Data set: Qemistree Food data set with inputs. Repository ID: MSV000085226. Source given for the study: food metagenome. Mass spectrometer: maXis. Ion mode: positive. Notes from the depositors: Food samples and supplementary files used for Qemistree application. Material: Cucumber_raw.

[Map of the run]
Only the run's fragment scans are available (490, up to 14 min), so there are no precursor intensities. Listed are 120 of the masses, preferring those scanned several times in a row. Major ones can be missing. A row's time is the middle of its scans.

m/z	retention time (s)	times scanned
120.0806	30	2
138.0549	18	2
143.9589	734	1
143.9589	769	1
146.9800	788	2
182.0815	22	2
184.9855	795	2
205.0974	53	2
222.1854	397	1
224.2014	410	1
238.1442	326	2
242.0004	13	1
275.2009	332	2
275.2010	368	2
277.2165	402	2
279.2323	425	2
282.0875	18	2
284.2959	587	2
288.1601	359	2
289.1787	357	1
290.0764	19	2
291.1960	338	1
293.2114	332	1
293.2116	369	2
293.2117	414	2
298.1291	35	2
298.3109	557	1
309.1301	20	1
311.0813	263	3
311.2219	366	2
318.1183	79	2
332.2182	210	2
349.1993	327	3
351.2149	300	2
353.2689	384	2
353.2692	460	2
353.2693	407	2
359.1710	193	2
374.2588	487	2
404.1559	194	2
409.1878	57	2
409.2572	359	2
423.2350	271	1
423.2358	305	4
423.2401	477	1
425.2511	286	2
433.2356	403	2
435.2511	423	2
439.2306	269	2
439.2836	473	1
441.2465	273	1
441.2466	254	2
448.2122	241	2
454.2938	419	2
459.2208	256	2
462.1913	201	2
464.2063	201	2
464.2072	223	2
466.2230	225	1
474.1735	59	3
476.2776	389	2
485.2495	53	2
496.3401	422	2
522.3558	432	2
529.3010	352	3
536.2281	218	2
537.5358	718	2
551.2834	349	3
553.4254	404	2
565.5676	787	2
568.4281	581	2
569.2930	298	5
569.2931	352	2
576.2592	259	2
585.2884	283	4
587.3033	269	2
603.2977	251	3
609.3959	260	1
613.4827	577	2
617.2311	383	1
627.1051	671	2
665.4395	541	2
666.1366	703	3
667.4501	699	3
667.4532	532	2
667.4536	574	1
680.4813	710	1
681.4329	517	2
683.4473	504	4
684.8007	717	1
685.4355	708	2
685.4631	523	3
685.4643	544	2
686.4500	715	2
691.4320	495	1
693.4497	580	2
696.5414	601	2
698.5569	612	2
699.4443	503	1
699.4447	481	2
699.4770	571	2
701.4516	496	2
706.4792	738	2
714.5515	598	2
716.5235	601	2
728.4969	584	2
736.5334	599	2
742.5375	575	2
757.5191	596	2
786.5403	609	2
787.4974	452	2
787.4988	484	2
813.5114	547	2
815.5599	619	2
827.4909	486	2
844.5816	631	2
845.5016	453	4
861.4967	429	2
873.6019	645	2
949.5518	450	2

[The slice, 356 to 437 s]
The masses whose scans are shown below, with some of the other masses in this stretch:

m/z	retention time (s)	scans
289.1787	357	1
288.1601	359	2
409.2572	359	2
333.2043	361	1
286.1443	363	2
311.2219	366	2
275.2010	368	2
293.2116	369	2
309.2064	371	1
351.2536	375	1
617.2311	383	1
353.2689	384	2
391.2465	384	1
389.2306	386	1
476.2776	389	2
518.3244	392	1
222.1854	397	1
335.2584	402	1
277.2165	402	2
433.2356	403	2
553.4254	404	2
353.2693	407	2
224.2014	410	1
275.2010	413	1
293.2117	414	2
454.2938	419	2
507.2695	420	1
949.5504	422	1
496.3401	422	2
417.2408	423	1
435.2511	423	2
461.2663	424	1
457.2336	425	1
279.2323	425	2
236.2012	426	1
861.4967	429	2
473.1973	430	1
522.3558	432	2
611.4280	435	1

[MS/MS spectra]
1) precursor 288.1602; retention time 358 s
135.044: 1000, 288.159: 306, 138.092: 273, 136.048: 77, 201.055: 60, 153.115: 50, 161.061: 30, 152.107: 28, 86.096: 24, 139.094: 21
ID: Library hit: Piperanine; C17H21NO3; [M+H]+; O=C(C=CCCc1ccc2c(c1)OCO2)N1CCCCC1. No standard was run, so an isomer is possible.
Peaks:
- 288.159 = C17H22NO3+ precursor
- 152.107 = C9H14NO+ (*CC=CC(=O)N1CCCCC1)
- 138.092 = C8H12NO+ (*C=CC(=O)N1CCCCC1)
- 135.044 = C8H7O2+ methylenedioxybenzyl or methoxybenzoyl

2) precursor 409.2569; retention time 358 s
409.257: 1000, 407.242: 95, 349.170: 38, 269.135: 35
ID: Ion formula probably C21H38NaO6+.

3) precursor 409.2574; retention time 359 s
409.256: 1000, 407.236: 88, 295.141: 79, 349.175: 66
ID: Ion formula probably C21H38NaO6+. This scan alone may not settle the call.

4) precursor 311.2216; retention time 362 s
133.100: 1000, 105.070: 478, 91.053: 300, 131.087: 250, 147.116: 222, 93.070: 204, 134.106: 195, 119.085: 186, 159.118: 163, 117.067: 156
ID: Fragments with one fitting formula: 119.085 C9H11+, 105.070 C8H9+, 93.070 C7H9+.

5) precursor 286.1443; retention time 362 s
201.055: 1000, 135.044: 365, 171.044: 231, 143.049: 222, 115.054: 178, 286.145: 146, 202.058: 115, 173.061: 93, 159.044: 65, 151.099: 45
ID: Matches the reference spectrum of Piperine. Formula C17H19NO3, ion [M+H]+, structure O=C(C=CC=Cc1ccc2c(c1)OCO2)N1CCCCC1. Belongs to Alkaloids and derivatives.
Peaks:
- 286.145 = C17H20NO3+ precursor
- 201.055 = C12H9O3+ (*C(=O)C=CC=Cc1ccc2c(c1)OCO2)
- 171.044 = C11H7O2+
- 159.044 = C10H7O2+
- 143.049 = C10H7O+
- 135.044 = C8H7O2+
- 115.054 = C9H7+

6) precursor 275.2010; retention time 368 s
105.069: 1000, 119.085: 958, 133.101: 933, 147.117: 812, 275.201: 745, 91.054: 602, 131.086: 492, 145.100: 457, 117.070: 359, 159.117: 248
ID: Composition C18H27O2+; not identified further. Likely class: Fatty Acyls.
Peaks:
- 275.201 = C18H27O2+ precursor
- 159.117 = C12H15+
- 147.117 = C11H15+
- 145.100 = C11H13+
- 133.101 = C10H13+
- 131.086 = C10H11+
- 119.085 = C9H11+
- 117.070 = C9H9+
- 105.069 = C8H9+
- 91.054 = C7H7+

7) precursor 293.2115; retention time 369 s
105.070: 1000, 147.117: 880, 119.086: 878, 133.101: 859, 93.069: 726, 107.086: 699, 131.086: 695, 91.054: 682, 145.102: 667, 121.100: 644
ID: C18H29O3+; most likely C18H28O3 as [M+H]+. No structure assigned.
Peaks:
- 147.117 = C11H15+
- 133.101 = C10H13+
- 131.086 = C10H11+
- 121.100 = C9H13+
- 119.086 = C9H11+
- 107.086 = C8H11+
- 105.070 = C8H9+
- 93.069 = C7H9+
- 91.054 = C7H7+

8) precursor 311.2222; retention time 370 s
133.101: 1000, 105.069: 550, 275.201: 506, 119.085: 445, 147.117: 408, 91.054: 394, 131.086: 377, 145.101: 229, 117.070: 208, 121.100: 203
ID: Composition C18H31O4+; not identified further.
Peaks:
- 275.201 = C18H27O2+ (2 H2O lost)
- 147.117 = C11H15+
- 145.101 = C11H13+
- 133.101 = C10H13+
- 131.086 = C10H11+
- 119.085 = C9H11+
- 117.070 = C9H9+
- 105.069 = C8H9+
- 91.054 = C7H7+

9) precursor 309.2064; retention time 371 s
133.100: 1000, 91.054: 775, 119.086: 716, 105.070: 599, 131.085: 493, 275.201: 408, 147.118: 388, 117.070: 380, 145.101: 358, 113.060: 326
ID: Composition C18H29O4+; not identified further.
Peaks:
- 147.118 = C11H15+
- 145.101 = C11H13+
- 133.100 = C10H13+
- 131.085 = C10H11+
- 119.086 = C9H11+
- 117.070 = C9H9+
- 113.060 = C6H9O2+
- 105.070 = C8H9+
- 91.054 = C7H7+

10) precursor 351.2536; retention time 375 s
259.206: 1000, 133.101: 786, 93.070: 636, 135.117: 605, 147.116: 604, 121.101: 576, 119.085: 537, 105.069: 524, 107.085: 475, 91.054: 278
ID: C21H35O4+; most likely C21H34O4 as [M+H]+. No structure assigned.
Peaks:
- 259.206 = C18H27O+ (C3H8O3 lost)
- 147.116 = C11H15+
- 135.117 = C10H15+
- 133.101 = C10H13+
- 121.101 = C9H13+
- 119.085 = C9H11+
- 107.085 = C8H11+
- 105.069 = C8H9+
- 93.070 = C7H9+
- 91.054 = C7H7+

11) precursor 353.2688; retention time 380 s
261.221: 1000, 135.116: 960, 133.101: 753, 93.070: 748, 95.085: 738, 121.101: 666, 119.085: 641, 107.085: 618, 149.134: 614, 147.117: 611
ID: Composition C21H37O4+; not identified further. Likely class: Fatty Acyls.
Peaks:
- 261.221 = C18H29O+ (C3H8O3 lost)
- 147.117 = C11H15+
- 135.116 = C10H15+
- 133.101 = C10H13+
- 121.101 = C9H13+
- 119.085 = C9H11+
- 107.085 = C8H11+
- 95.085 = C7H11+
- 93.070 = C7H9+

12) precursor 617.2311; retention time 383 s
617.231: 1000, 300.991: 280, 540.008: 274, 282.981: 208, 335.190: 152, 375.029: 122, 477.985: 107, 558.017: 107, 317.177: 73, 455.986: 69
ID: No annotation.

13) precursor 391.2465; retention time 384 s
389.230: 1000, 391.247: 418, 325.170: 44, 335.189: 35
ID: Composition C21H36NaO5+; not identified further.

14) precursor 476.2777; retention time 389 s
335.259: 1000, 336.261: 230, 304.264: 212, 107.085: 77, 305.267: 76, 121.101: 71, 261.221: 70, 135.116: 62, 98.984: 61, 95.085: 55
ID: Level 3: LPE 18:3 | C23H42NO7P | [M+H]+. Double-bond position and branching are not determined.
Peaks:
- 335.259 = C21H35O3+
- 304.264 = C20H34NO+
- 261.221 = C18H29O+
- 135.116 = C10H15+
- 121.101 = C9H13+
- 107.085 = C8H11+
- 98.984 = H4O4P+
- 95.085 = C7H11+

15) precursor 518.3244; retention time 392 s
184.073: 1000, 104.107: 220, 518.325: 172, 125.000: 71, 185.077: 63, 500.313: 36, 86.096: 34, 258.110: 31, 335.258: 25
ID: Lipid: LPC 18:3 (C26H48NO7P, [M+H]+).
Peaks:
- 518.325 = C26H49NO7P+ precursor
- 184.073 = C5H15NO4P+
- 125.000 = C2H6O4P+
- 104.107 = C5H14NO+

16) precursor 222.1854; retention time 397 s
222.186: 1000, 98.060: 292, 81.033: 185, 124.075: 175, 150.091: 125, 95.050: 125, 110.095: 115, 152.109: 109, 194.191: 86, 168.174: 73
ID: Probably FA 10:2 amide of pyrrolidine, C14H23NO, as [M+H]+.
Peaks:
- 222.186 = C14H24NO+ precursor
- 194.191 = C13H24N+ (CO lost)
- 168.174 = C11H22N+ (C3H2O lost)
- 150.091 = C9H12NO+ (C5H12 lost)
- 124.075 = C7H10NO+ (C7H14 lost)
- 98.060 = C5H8NO+
- 95.050 = C6H7O+
- 81.033 = C5H5O+

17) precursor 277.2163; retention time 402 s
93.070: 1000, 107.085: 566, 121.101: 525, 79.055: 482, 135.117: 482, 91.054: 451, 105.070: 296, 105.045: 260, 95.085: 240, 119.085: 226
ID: Composition C18H29O2+; not identified further.
Peaks:
- 135.117 = C10H15+
- 121.101 = C9H13+
- 119.085 = C9H11+
- 107.085 = C8H11+
- 105.070 = C8H9+
- 95.085 = C7H11+
- 93.070 = C7H9+
- 91.054 = C7H7+
- 79.055 = C6H7+

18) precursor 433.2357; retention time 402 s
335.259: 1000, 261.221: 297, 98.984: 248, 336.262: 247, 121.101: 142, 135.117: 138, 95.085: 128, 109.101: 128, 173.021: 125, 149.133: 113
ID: C21H38O7P+; most likely C21H37O7P as [M+H]+. No structure assigned. Likely class: Glycerophospholipids.
Peaks:
- 335.259 = C21H35O3+ (H3PO4 lost)
- 261.221 = C18H29O+
- 173.021 = C3H10O6P+
- 149.133 = C11H17+
- 135.117 = C10H15+
- 121.101 = C9H13+
- 109.101 = C8H13+
- 98.984 = H4O4P+
- 95.085 = C7H11+

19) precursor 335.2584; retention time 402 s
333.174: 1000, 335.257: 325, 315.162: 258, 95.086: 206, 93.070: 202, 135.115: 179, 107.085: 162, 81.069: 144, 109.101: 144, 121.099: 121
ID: Composition C21H35O3+; not identified further.

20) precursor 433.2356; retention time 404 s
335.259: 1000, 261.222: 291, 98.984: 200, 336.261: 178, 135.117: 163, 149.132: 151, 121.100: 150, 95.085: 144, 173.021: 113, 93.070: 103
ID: C21H38O7P+; most likely C21H37O7P as [M+H]+. No structure assigned.
Peaks:
- 335.259 = C21H35O3+ (H3PO4 lost)
- 261.222 = C18H29O+
- 173.021 = C3H10O6P+
- 149.132 = C11H17+
- 135.117 = C10H15+
- 121.100 = C9H13+
- 98.984 = H4O4P+
- 95.085 = C7H11+
- 93.070 = C7H9+

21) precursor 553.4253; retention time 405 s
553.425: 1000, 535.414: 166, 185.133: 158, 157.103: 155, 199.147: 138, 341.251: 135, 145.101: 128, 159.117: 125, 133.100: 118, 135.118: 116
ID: Ion formula probably C36H57O4+.
Peaks:
- 553.425 = C36H57O4+ precursor
- 535.414 = C36H55O3+ (H2O lost)
- 199.147 = C15H19+
- 185.133 = C14H17+
- 159.117 = C12H15+
- 145.101 = C11H13+
- 133.100 = C10H13+

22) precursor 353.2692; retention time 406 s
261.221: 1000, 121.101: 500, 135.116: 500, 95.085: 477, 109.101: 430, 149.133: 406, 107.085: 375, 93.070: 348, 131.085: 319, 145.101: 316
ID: [M+H]+ of MG 18:3, C21H36O4.
Peaks:
- 261.221 = C18H29O+ (C3H8O3 lost)
- 149.133 = C11H17+
- 145.101 = C11H13+
- 135.116 = C10H15+
- 131.085 = C10H11+
- 121.101 = C9H13+
- 109.101 = C8H13+
- 107.085 = C8H11+
- 95.085 = C7H11+
- 93.070 = C7H9+

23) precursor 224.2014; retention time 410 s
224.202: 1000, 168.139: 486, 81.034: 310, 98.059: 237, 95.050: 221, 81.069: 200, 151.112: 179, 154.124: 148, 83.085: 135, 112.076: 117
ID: Probably FA 10:2 amide of isobutylamine, C14H25NO, as [M+H]+.
Peaks:
- 224.202 = C14H26NO+ precursor
- 168.139 = C10H18NO+ (C4H8 lost)
- 151.112 = C10H15O+ (C4H11N lost)
- 112.076 = C6H10NO+
- 95.050 = C6H7O+
- 83.085 = C6H11+
- 81.069 = C6H9+
- 81.034 = C5H5O+

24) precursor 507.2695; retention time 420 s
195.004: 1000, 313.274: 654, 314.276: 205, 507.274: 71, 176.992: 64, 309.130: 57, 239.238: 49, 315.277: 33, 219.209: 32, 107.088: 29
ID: Probably LPG 16:0, C22H45O9P, as [M+Na]+.
Peaks:
- 507.274 = C22H45NaO9P+ precursor
- 313.274 = C19H37O3+
- 195.004 = C3H9NaO6P+
- 176.992 = C3H7NaO5P+

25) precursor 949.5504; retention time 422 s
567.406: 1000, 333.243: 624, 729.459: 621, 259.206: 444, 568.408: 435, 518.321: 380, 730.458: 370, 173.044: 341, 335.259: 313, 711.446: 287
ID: Unassigned.

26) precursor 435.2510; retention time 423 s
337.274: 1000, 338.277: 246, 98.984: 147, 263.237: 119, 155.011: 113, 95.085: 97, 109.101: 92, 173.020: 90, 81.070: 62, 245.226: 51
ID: A weak lead: LPA 18:2, C21H39O7P, [M+H]+.
Peaks:
- 337.274 = C21H37O3+ (H3PO4 lost)
- 263.237 = C18H31O+
- 245.226 = C18H29+
- 173.020 = C3H10O6P+
- 155.011 = C3H8O5P+
- 109.101 = C8H13+
- 98.984 = H4O4P+
- 95.085 = C7H11+
- 81.070 = C6H9+

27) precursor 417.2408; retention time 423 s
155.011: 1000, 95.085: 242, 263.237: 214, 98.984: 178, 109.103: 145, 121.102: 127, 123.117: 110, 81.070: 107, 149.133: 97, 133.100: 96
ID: Appears at about the same time as scan 26, and the two masses fit one molecule, C21H39O7P, as [M+H]+ there and [M+H-H2O]+ here. The ion is then C21H38O6P+.
Chance of each structure for C21H37O6P [M+H]+:
- CPA(18:2(9Z,12Z)/0:0), CCCCCC=CCC=CCCCCCCCC(=O)OCC1COP(=O)(O)O1: 0.43
- not listed: 0.57
Peaks:
- 263.237 = C18H31O+
- 155.011 = C3H8O5P+
- 149.133 = C11H17+
- 123.117 = C9H15+
- 121.102 = C9H13+
- 98.984 = H4O4P+
- 95.085 = C7H11+
- 81.070 = C6H9+

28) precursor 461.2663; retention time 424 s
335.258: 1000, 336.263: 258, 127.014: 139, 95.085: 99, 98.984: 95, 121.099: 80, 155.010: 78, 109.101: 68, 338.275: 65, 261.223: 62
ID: C23H42O7P+; most likely C23H41O7P as [M+H]+. No structure assigned. Likely class: Glycerophospholipids.
Chance of each structure for C23H41O7P [M+H]+:
- CCC=CCC=CCC=CCCCCCCCC(=O)OCC(O)COP(=O)(O)OCC: 0.44
- CCC=CCC=CCC=CCCCCCCCC(=O)OC(CO)COP(=O)(O)OCC (in silico): 0.04
- not listed: 0.52
Peaks:
- 335.258 = C21H35O3+
- 155.010 = C3H8O5P+
- 127.014 = C2H8O4P+
- 109.101 = C8H13+
- 98.984 = H4O4P+
- 95.085 = C7H11+

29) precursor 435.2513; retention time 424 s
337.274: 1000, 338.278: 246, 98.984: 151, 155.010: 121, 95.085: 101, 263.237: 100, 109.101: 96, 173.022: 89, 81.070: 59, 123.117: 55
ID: A weak lead: LPA 18:2, C21H39O7P, [M+H]+.
Peaks:
- 337.274 = C21H37O3+ (H3PO4 lost)
- 263.237 = C18H31O+
- 173.022 = C3H10O6P+
- 155.010 = C3H8O5P+
- 123.117 = C9H15+
- 109.101 = C8H13+
- 98.984 = H4O4P+
- 95.085 = C7H11+
- 81.070 = C6H9+

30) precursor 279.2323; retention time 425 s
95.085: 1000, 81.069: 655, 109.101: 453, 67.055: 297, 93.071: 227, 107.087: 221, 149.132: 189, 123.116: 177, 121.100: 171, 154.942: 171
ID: Probably FA 18:3, C18H30O2, as [M+H]+.
Peaks:
- 149.132 = C11H17+
- 109.101 = C8H13+
- 95.085 = C7H11+
- 81.069 = C6H9+
- 67.055 = C5H7+

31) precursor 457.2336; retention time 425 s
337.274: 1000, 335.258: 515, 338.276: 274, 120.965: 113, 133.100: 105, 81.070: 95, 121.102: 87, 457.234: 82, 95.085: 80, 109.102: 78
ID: Appears at about the same time as scan 26, and the two masses fit one molecule, C21H39O7P, as [M+H]+ there and [M+Na]+ here. That would make the ion C21H39NaO7P+.

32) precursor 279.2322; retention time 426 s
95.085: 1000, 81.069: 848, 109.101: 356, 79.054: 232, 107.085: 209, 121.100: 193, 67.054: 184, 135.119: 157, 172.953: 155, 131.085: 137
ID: Probably FA 18:3, C18H30O2, as [M+H]+.
Peaks:
- 131.085 = C10H11+
- 121.100 = C9H13+
- 109.101 = C8H13+
- 107.085 = C8H11+
- 95.085 = C7H11+
- 81.069 = C6H9+
- 79.054 = C6H7+
- 67.054 = C5H7+

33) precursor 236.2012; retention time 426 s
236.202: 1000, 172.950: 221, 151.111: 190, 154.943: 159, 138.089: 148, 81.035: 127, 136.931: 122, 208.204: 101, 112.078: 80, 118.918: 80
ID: Ion formula probably C15H26NO+. This spectrum alone may not be enough to confirm it.

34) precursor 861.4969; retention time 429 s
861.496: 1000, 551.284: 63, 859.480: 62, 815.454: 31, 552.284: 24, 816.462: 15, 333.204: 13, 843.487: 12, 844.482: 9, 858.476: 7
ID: Mass differences fit H2O to 843.487, C2H6O to 815.454.

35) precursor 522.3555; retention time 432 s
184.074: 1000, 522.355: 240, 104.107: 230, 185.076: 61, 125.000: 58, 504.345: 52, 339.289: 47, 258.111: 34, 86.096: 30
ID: [M+H]+ of LPC 18:1, C26H52NO7P (rule-based lipid annotation).
Peaks:
- 522.355 = C26H53NO7P+ precursor
- 504.345 = C26H51NO6P+ (H2O lost)
- 339.289 = C21H39O3+
- 184.074 = C5H15NO4P+
- 125.000 = C2H6O4P+
- 104.107 = C5H14NO+

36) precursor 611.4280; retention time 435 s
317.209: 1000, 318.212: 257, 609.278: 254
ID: Ion formula probably C36H60NaO6+.

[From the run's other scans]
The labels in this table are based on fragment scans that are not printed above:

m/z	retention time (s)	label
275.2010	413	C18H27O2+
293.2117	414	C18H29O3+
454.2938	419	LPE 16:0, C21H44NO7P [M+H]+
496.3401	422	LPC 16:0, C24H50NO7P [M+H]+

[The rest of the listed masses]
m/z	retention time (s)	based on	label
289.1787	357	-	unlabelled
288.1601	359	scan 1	putatively Piperanine, C17H21NO3 [M+H]+
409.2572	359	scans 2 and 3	tentatively C21H38NaO6+
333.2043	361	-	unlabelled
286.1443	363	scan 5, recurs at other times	putatively Piperine, C17H19NO3 [M+H]+ (perhaps background, or a peak's tail)
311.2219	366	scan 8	C18H31O4+
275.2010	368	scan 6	C18H27O2+
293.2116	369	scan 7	probably C18H28O3 [M+H]+
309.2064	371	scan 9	C18H29O4+
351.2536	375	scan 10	probably C21H34O4 [M+H]+
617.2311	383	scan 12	unlabelled
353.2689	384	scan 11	C21H37O4+
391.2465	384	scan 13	probably C21H36NaO5+
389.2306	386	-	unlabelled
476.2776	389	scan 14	LPE 18:3, C23H42NO7P [M+H]+
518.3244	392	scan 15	LPC 18:3, C26H48NO7P [M+H]+
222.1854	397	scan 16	likely FA 10:2 amide of pyrrolidine, C14H23NO [M+H]+
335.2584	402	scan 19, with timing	probably [M+H-H2O]+ of the molecule that gives 353.2693 (MG 18:3)
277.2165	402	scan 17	C18H29O2+
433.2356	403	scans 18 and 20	probably C21H37O7P [M+H]+
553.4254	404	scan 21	tentatively C36H57O4+
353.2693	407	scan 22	MG 18:3, C21H36O4 [M+H]+
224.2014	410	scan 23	likely FA 10:2 amide of isobutylamine, C14H25NO [M+H]+
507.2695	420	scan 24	likely LPG 16:0, C22H45O9P [M+Na]+
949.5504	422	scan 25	unlabelled
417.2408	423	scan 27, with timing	probably [M+H-H2O]+ of the molecule that gives 435.2511 (tentatively LPA 18:2)
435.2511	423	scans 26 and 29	tentatively LPA 18:2, C21H39O7P [M+H]+
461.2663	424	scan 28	probably C23H41O7P [M+H]+
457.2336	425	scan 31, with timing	probably [M+Na]+ of the molecule that gives 435.2511 (tentatively LPA 18:2)
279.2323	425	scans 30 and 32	likely FA 18:3, C18H30O2 [M+H]+
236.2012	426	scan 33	tentatively C15H26NO+
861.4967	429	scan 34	unlabelled
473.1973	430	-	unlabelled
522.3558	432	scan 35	LPC 18:1, C26H52NO7P [M+H]+
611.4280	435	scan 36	tentatively C36H60NaO6+

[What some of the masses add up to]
- At 407 s, 2 masses probably come from one molecule, MG 18:3 (C21H36O4): 353.2693 [M+H]+ and 335.2584 [M+H-H2O]+.
- At 423 s, 3 masses probably come from one molecule, tentatively LPA 18:2 (C21H39O7P): 435.2511 [M+H]+, 457.2336 [M+Na]+ and 417.2408 [M+H-H2O]+.